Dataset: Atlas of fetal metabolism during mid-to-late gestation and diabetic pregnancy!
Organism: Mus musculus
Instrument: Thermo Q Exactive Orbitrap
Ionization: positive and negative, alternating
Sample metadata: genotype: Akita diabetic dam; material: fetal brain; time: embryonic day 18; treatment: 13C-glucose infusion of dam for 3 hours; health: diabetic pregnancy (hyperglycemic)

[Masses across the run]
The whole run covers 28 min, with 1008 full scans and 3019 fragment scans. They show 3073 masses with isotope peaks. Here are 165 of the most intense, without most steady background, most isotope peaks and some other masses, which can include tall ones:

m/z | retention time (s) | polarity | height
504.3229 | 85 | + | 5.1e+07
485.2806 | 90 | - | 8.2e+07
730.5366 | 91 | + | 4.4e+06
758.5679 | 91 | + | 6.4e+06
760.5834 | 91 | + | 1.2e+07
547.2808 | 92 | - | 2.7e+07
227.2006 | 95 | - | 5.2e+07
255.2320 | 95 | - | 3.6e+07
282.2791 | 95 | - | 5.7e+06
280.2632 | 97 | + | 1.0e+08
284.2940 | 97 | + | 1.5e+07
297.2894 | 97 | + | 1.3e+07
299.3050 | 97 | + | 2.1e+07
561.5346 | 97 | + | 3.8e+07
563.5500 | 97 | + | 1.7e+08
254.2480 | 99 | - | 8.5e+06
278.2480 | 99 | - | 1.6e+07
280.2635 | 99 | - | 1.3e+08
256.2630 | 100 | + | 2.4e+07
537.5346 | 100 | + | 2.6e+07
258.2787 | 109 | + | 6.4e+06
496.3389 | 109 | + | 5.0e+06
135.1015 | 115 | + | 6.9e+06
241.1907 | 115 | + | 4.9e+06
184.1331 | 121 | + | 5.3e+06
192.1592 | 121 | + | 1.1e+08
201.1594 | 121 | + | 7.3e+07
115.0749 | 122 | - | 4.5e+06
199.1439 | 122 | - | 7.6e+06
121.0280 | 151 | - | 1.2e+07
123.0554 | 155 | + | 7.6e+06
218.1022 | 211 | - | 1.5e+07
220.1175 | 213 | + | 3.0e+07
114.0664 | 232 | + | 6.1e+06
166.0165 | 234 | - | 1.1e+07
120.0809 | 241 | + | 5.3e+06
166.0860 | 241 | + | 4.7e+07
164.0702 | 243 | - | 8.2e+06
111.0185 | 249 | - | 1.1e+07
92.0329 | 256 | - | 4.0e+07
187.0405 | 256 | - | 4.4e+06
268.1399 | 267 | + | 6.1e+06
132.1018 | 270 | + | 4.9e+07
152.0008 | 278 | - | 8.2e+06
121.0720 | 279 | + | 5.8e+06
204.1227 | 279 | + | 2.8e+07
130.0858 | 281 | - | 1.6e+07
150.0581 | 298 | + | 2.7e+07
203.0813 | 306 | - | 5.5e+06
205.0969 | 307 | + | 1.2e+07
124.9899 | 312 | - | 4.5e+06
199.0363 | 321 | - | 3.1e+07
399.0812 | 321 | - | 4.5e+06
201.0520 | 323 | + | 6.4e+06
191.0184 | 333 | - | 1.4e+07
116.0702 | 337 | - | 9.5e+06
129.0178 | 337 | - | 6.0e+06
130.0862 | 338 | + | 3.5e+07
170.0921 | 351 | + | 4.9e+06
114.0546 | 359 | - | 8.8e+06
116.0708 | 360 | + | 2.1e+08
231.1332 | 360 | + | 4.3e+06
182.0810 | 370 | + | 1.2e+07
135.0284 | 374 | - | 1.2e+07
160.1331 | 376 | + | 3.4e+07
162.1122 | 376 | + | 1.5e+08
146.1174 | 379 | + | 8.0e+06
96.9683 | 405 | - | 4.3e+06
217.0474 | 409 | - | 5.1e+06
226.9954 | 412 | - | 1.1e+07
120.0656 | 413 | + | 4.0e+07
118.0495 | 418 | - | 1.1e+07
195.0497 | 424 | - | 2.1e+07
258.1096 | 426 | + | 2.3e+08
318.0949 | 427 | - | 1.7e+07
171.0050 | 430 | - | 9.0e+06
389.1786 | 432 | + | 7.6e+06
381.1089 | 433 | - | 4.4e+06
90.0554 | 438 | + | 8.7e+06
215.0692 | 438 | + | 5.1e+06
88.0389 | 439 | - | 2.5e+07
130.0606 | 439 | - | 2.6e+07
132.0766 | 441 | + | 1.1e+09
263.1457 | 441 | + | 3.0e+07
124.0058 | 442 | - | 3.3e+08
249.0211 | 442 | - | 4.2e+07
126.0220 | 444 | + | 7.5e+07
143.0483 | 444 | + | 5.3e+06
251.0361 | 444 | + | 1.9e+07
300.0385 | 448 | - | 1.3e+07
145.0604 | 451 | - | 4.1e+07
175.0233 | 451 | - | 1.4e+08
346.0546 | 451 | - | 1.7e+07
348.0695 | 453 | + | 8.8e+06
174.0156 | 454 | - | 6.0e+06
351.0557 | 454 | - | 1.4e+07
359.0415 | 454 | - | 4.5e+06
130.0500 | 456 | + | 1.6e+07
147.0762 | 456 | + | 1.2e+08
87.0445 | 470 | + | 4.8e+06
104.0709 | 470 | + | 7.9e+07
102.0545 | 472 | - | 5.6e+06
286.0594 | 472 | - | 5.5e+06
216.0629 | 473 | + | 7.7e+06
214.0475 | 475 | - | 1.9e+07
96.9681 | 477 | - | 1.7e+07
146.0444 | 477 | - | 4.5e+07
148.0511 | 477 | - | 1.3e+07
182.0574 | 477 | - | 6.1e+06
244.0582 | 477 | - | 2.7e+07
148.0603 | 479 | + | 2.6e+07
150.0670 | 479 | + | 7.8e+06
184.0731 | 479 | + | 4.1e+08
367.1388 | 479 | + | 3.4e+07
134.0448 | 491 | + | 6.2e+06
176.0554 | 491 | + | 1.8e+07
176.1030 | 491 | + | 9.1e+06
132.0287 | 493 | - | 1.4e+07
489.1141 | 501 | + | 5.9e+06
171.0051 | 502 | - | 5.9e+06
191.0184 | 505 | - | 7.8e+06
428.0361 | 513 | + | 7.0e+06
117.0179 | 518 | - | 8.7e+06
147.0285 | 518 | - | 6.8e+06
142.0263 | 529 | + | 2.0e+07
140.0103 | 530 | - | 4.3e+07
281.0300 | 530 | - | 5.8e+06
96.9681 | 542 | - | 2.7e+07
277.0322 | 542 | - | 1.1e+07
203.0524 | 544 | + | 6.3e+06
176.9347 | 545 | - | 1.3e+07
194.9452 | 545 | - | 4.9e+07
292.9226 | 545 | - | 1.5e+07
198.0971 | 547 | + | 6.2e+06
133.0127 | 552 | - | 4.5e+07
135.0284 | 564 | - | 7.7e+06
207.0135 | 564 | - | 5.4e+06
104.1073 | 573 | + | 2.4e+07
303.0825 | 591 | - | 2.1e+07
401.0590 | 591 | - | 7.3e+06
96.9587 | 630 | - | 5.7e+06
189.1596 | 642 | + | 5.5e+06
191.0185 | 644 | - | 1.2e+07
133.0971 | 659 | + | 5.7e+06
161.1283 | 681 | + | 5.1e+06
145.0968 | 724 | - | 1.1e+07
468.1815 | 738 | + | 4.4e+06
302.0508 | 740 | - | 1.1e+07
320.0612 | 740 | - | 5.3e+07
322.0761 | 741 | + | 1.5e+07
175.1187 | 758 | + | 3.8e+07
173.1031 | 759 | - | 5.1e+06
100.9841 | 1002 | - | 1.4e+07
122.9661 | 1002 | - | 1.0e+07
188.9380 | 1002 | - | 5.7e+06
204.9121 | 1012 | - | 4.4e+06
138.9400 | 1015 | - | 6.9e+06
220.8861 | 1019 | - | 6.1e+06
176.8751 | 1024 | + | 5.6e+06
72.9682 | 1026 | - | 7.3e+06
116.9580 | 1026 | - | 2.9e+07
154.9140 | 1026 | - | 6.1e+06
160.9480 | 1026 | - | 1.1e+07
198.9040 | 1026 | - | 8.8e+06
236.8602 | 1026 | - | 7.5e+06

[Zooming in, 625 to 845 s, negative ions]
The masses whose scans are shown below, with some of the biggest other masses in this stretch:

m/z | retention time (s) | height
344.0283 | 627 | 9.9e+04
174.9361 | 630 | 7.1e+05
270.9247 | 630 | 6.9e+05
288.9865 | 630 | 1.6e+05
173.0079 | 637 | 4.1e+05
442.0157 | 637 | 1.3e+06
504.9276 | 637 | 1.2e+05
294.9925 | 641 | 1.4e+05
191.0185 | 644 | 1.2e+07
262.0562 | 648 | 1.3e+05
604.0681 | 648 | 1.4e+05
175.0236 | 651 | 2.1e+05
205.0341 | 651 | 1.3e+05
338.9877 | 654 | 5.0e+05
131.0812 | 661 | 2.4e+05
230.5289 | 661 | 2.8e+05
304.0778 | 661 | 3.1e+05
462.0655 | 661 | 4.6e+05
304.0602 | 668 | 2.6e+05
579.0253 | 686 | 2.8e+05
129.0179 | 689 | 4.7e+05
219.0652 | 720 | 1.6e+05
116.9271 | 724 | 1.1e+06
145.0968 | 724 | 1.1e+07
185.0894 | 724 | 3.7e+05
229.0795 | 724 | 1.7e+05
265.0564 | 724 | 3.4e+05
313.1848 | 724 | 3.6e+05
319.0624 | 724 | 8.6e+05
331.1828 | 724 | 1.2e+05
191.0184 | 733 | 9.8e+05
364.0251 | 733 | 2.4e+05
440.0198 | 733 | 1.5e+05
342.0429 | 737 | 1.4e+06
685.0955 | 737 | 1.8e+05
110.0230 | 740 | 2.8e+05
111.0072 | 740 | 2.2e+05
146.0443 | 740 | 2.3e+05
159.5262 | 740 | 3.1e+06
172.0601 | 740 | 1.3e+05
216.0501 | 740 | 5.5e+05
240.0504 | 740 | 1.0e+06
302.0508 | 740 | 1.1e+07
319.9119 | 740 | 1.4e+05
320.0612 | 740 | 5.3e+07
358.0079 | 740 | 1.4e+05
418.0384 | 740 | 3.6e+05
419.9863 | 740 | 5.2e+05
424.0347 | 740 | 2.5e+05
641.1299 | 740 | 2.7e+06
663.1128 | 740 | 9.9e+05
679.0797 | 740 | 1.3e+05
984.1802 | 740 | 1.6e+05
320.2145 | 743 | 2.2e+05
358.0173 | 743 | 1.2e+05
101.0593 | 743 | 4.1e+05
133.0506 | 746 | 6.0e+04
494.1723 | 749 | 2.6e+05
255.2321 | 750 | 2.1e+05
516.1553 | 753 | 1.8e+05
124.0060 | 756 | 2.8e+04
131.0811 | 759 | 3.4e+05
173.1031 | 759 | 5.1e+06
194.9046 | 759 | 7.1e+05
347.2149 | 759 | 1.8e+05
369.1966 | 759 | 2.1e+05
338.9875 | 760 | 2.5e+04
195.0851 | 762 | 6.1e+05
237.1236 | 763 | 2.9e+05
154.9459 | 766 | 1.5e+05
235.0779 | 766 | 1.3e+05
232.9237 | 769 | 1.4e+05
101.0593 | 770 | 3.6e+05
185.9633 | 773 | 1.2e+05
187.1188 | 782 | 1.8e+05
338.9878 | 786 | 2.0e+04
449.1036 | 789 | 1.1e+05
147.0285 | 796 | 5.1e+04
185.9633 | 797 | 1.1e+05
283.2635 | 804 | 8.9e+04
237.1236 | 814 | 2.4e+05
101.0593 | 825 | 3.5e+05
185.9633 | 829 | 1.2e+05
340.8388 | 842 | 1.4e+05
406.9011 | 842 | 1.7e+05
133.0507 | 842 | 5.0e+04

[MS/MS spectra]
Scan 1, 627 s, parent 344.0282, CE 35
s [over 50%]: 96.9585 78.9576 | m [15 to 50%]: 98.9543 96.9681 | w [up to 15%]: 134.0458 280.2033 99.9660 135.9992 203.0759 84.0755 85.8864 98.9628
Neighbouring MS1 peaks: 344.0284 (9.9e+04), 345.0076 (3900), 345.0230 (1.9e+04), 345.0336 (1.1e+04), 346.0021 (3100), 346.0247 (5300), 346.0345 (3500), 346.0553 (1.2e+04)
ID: Likely inorganic or metal-containing ion.

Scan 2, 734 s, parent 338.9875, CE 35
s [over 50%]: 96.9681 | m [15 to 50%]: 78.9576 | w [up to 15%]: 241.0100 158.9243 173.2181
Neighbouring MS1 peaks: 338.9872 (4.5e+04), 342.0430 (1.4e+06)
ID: Ion formula C6H13O12P2-; adduct and structure open. A better scan would help confirm this. Much of the strong signal is not assigned to this ion.

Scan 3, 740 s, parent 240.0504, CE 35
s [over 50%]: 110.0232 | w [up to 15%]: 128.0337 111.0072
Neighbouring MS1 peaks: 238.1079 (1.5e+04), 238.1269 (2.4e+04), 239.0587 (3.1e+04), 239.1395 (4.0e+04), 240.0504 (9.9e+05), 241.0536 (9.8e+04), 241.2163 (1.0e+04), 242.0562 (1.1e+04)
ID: Ion formula C10H10NO6-; adduct and structure open. A better scan would help confirm this.

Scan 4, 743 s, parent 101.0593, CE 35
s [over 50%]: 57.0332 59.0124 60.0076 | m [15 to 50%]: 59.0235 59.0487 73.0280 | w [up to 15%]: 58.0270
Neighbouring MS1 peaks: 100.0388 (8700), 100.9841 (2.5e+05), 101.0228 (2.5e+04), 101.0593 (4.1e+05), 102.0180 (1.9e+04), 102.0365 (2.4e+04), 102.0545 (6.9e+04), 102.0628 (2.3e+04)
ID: Neutral losses: C2H4 to 73.0280, C2H2O to 59.0487, C3H6 to 59.0124.

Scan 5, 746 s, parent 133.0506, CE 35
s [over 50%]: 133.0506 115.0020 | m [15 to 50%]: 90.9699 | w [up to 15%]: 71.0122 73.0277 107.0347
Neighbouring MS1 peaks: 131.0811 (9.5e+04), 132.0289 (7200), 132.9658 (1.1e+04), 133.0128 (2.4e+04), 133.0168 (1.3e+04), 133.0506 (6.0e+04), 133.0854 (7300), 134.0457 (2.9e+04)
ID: Ion formula probably C5H9O4-. A better scan would help confirm this.

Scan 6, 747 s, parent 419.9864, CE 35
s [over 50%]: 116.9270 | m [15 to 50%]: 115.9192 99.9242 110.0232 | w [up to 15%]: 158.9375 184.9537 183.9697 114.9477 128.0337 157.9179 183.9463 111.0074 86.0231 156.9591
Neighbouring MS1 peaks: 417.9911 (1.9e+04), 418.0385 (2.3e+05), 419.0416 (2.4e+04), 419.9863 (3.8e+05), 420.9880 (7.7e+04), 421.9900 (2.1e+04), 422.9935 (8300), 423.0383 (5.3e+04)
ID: Likely inorganic or metal-containing ion.

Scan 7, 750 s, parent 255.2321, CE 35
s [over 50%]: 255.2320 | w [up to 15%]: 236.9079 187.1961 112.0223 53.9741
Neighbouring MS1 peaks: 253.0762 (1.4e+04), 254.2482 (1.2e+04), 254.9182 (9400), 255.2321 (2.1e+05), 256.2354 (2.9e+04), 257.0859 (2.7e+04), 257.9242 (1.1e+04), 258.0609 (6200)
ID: Ion formula probably C16H31O2-.

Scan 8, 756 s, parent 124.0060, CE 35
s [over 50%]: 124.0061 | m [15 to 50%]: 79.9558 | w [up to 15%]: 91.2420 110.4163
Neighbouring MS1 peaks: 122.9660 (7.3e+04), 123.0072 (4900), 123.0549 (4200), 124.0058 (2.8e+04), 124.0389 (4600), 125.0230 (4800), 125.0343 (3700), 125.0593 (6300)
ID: Likely inorganic or metal-containing ion. A better scan would help confirm this.

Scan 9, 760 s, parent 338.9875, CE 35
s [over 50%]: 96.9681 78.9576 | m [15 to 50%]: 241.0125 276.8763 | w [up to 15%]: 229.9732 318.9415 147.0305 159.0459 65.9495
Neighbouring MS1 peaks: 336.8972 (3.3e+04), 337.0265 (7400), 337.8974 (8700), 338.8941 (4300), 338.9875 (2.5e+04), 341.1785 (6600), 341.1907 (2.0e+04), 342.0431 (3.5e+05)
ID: Ion formula C6H13O12P2-; adduct and structure open. A better scan would help confirm this. Much of the strong signal is not assigned to this ion.

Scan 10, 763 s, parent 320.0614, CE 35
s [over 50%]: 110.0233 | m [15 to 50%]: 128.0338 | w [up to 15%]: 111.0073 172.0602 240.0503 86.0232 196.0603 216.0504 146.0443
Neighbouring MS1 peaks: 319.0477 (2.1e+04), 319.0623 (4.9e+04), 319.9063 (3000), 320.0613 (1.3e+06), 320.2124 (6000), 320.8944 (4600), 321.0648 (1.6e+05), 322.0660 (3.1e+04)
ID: Ion formula probably C11H14NO10-. This ion alone may not settle the call.
Peak assignments:
m/z 240.0503 C10H10NO6- (CH4O4 lost)

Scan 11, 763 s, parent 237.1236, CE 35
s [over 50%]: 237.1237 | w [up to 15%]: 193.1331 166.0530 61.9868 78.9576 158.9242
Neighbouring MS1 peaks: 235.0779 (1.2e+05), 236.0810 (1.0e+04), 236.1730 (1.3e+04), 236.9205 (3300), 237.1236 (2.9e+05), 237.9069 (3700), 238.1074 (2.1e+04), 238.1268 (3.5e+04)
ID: Ion formula probably C12H17N2O3-. A better scan would help confirm this.

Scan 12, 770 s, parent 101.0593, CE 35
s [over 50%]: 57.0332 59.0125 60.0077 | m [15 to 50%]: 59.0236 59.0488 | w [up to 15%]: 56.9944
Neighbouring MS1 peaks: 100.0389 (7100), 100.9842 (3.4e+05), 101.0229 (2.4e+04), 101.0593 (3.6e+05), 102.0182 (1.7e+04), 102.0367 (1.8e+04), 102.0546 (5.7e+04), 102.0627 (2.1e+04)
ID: Neutral losses: C3H6 to 59.0125. The spectrum may be mixed.

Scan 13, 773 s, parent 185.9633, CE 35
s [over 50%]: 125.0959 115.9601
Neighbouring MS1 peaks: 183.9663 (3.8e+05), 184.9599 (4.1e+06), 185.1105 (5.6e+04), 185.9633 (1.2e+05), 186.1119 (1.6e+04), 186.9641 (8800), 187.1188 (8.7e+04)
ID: Likely inorganic or metal-containing ion. A better scan would help confirm this.

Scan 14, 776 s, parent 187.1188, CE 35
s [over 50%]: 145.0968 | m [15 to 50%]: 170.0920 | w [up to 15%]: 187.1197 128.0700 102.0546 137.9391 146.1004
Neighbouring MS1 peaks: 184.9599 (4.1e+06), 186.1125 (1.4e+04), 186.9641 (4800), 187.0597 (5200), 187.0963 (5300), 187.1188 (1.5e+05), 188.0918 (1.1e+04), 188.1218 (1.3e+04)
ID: Tentatively Homoarginine, N=C(N)NCCCCC(N)C(=O)O (C7H16N4O2, [M-H]-).

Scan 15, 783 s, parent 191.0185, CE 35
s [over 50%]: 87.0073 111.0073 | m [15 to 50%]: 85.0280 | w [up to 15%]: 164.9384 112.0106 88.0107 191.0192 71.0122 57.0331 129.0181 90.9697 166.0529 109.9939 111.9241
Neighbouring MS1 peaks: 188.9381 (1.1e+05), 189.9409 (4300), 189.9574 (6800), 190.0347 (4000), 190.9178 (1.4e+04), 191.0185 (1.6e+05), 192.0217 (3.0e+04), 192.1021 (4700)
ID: Ion formula C6H7O7-; adduct and structure open. A better scan would help confirm this. Much of the strong signal is not assigned to this ion.

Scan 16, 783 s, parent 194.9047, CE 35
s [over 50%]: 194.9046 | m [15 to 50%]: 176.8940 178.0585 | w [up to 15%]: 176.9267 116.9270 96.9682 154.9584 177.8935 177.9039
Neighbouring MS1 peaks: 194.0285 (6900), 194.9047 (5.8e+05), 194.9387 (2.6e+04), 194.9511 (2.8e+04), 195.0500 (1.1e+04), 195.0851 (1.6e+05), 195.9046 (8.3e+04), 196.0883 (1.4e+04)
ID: Likely inorganic or metal-containing ion.

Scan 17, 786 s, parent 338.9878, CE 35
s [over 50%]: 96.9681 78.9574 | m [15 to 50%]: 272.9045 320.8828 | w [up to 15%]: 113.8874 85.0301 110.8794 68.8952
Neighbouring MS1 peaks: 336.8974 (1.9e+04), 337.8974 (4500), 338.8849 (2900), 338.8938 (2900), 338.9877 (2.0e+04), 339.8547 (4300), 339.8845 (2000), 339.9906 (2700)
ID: Ion formula C6H13O12P2-; adduct and structure open. A better scan would help confirm this. Much of the strong signal is not assigned to this ion.

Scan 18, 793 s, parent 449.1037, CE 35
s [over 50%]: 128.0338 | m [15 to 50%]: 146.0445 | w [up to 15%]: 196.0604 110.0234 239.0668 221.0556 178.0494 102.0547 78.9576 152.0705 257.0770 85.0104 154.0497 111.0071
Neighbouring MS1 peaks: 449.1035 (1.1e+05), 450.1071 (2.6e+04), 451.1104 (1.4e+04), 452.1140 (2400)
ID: Ion formula probably C16H21N2O13-.

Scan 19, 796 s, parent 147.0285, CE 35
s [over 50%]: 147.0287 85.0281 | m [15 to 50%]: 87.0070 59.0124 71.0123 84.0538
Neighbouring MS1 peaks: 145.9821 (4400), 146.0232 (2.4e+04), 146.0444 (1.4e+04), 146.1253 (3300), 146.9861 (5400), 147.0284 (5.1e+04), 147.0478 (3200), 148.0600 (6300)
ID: Ion formula C5H7O5-; adduct and structure open.

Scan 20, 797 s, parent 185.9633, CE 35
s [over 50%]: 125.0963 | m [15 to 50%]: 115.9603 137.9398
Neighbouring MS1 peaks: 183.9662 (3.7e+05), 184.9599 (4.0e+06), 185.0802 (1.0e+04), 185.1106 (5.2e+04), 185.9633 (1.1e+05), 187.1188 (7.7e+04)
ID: Likely inorganic or metal-containing ion. A better scan would help confirm this.

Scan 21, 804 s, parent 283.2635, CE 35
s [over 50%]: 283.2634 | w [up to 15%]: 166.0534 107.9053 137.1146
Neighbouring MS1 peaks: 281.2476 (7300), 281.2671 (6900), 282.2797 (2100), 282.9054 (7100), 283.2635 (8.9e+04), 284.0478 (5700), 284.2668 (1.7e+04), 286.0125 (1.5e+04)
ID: Ion formula C18H35O2-; adduct and structure open.

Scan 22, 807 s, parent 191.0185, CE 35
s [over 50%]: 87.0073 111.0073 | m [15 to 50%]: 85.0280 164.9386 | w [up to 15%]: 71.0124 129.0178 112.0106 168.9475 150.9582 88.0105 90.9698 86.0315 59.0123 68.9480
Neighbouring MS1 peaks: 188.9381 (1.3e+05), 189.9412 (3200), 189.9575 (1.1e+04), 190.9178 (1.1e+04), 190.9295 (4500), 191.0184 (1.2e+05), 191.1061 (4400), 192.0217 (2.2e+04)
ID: Ion formula C6H7O7-; adduct and structure open. A better scan would help confirm this. Much of the strong signal is not assigned to this ion.

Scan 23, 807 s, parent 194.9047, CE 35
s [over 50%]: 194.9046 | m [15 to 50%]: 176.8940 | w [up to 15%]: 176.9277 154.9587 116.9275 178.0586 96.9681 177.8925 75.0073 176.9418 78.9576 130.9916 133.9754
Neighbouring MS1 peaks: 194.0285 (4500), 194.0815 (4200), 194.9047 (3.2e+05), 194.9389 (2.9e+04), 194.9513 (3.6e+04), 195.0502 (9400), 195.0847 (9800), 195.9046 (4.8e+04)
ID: Likely inorganic or metal-containing ion.

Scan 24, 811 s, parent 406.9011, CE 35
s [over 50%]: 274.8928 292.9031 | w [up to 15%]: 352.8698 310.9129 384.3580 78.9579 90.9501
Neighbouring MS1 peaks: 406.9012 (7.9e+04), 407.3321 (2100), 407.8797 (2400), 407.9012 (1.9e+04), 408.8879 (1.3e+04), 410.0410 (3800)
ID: Likely inorganic or metal-containing ion.

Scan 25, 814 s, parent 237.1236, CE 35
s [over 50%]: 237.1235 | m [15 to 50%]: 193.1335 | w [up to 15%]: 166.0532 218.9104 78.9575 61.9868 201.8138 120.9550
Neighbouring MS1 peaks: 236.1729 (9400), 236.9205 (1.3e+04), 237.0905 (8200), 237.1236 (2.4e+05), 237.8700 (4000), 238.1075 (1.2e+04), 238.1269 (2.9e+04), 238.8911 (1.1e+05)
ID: Formula candidates: C12H17N2O3-, score 0.55. Neutral losses: CO2 to 193.1335.

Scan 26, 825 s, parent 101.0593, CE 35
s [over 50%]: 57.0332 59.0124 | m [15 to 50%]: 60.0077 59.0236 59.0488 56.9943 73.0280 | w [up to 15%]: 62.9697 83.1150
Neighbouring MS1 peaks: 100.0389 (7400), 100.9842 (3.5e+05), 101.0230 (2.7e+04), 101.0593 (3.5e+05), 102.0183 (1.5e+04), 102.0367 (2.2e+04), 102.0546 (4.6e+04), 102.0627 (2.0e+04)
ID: Neutral losses: C3H6 to 59.0124. The spectrum may be mixed.

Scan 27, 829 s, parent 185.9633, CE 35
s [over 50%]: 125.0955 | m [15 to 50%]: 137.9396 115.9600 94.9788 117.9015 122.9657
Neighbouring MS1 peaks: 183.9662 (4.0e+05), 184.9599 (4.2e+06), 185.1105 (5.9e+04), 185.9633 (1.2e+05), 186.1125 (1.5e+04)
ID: Likely inorganic or metal-containing ion. A better scan would help confirm this.

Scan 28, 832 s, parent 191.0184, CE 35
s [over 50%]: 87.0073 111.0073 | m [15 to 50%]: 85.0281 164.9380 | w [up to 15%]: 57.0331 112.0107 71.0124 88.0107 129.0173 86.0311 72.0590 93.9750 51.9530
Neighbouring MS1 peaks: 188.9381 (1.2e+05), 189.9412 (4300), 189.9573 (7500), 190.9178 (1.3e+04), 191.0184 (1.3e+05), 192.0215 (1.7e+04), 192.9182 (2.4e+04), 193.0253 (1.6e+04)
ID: Ion formula C6H7O7-; adduct and structure open. A better scan would help confirm this.

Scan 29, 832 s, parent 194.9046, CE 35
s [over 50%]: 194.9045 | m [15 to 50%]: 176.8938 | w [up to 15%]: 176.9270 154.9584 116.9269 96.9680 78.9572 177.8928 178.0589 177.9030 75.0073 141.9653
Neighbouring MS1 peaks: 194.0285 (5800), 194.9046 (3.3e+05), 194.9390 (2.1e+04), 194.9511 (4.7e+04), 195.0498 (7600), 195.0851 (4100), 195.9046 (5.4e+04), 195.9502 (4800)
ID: Likely inorganic or metal-containing ion.

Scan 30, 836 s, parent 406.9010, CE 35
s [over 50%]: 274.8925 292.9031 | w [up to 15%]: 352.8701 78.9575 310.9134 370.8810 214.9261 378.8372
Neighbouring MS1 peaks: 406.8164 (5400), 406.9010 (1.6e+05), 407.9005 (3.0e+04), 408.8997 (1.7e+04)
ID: Likely inorganic or metal-containing ion.

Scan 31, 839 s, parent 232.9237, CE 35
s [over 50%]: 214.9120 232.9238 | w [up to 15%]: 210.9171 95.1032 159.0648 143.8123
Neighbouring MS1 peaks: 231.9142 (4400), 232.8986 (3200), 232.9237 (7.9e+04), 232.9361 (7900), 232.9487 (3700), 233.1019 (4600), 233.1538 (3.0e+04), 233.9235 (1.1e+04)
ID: Likely inorganic or metal-containing ion.

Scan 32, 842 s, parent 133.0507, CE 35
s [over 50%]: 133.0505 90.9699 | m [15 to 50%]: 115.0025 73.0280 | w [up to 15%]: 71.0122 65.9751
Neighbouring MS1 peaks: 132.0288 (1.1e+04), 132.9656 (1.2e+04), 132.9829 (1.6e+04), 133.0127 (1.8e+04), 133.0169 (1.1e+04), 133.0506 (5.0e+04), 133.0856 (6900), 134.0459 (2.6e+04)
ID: Ion formula probably C5H9O4-. A better scan would help confirm this. The spectrum may be mixed.

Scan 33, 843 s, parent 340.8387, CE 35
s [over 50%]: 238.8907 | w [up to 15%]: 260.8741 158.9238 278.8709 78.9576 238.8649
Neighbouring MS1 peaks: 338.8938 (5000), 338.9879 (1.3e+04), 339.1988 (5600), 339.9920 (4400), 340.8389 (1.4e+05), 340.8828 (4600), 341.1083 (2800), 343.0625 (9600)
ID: Likely inorganic or metal-containing ion.

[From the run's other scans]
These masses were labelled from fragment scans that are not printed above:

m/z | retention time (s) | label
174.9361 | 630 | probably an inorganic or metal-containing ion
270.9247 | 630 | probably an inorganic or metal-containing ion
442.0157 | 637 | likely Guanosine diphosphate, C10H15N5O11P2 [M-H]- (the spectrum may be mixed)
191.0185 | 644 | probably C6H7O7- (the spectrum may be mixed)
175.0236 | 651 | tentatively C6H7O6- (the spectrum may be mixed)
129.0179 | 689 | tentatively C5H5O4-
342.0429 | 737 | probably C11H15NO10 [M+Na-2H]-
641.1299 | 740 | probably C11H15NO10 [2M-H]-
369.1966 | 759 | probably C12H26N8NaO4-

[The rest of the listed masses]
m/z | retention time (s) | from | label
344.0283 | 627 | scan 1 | probably an inorganic or metal-containing ion
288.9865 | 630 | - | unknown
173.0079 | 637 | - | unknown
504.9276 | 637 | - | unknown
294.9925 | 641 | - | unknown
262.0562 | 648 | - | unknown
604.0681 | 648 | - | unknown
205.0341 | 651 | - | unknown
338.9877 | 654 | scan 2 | probably C6H13O12P2- (the spectrum may be mixed)
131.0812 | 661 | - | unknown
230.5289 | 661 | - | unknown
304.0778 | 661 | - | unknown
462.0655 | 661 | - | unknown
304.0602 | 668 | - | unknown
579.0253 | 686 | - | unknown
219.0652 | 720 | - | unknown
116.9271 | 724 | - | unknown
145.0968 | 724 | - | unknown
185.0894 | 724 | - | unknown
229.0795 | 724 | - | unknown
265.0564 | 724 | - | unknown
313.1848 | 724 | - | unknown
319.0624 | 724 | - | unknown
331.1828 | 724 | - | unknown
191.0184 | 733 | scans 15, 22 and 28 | probably C6H7O7- (the spectrum may be mixed)
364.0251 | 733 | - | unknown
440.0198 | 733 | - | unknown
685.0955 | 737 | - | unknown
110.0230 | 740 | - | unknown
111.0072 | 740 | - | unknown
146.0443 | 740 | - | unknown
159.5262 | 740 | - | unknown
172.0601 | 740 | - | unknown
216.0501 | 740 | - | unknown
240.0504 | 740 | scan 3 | probably C10H10NO6-
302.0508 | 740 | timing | probably [M-H-H2O]- of the molecule that gives 641.1299 (C11H15NO10)
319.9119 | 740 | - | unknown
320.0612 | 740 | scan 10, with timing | probably [M-H]- of the molecule that gives 342.0429 (C11H15NO10)
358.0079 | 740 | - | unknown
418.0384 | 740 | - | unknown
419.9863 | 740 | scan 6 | probably an inorganic or metal-containing ion
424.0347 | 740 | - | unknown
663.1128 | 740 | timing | probably [2M+Na-2H]- of the molecule that gives 342.0429 (C11H15NO10)
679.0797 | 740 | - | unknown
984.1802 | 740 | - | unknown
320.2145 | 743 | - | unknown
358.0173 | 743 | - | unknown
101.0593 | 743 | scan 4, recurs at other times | unknown (perhaps background, or a peak's tail)
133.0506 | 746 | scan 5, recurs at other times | tentatively C5H9O4- (perhaps background, or a peak's tail)
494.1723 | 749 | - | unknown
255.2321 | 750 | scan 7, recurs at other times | tentatively C16H31O2- (perhaps background, or a peak's tail)
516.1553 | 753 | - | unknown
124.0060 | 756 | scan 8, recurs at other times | probably an inorganic or metal-containing ion (perhaps background, or a peak's tail)
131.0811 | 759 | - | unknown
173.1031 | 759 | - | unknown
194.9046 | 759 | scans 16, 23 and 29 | probably an inorganic or metal-containing ion
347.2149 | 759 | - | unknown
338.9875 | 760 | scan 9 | probably C6H13O12P2- (the spectrum may be mixed)
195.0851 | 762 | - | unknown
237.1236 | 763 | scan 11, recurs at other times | tentatively C12H17N2O3- (perhaps background, or a peak's tail)
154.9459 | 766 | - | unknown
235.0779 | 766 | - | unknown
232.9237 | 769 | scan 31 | probably an inorganic or metal-containing ion
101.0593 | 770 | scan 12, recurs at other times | unknown (perhaps background, or a peak's tail)
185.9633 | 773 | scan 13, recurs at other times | probably an inorganic or metal-containing ion (perhaps background, or a peak's tail)
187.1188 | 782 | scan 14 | tentatively Homoarginine, C7H16N4O2 [M-H]-
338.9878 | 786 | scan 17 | probably C6H13O12P2- (the spectrum may be mixed)
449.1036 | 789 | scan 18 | tentatively C16H21N2O13-
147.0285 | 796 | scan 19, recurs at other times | probably C5H7O5- (perhaps background, or a peak's tail)
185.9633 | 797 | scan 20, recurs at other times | probably an inorganic or metal-containing ion (perhaps background, or a peak's tail)
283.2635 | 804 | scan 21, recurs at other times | probably C18H35O2- (perhaps background, or a peak's tail)
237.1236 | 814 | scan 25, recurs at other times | unknown (perhaps background, or a peak's tail)
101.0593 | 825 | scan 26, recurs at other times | unknown (perhaps background, or a peak's tail)
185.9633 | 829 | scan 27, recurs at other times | probably an inorganic or metal-containing ion (perhaps background, or a peak's tail)
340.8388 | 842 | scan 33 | probably an inorganic or metal-containing ion
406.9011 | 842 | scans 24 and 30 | probably an inorganic or metal-containing ion
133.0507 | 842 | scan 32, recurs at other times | tentatively C5H9O4- (the spectrum may be mixed) (perhaps background, or a peak's tail)

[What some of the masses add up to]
- At 737 s, 3 masses probably come from one molecule, C11H15NO10: 342.0429 [M+Na-2H]-, 320.0612 [M-H]- and 663.1128 [2M+Na-2H]-.
- At 740 s, 2 masses probably come from one molecule, C11H15NO10: 641.1299 [2M-H]- and 302.0508 [M-H-H2O]-.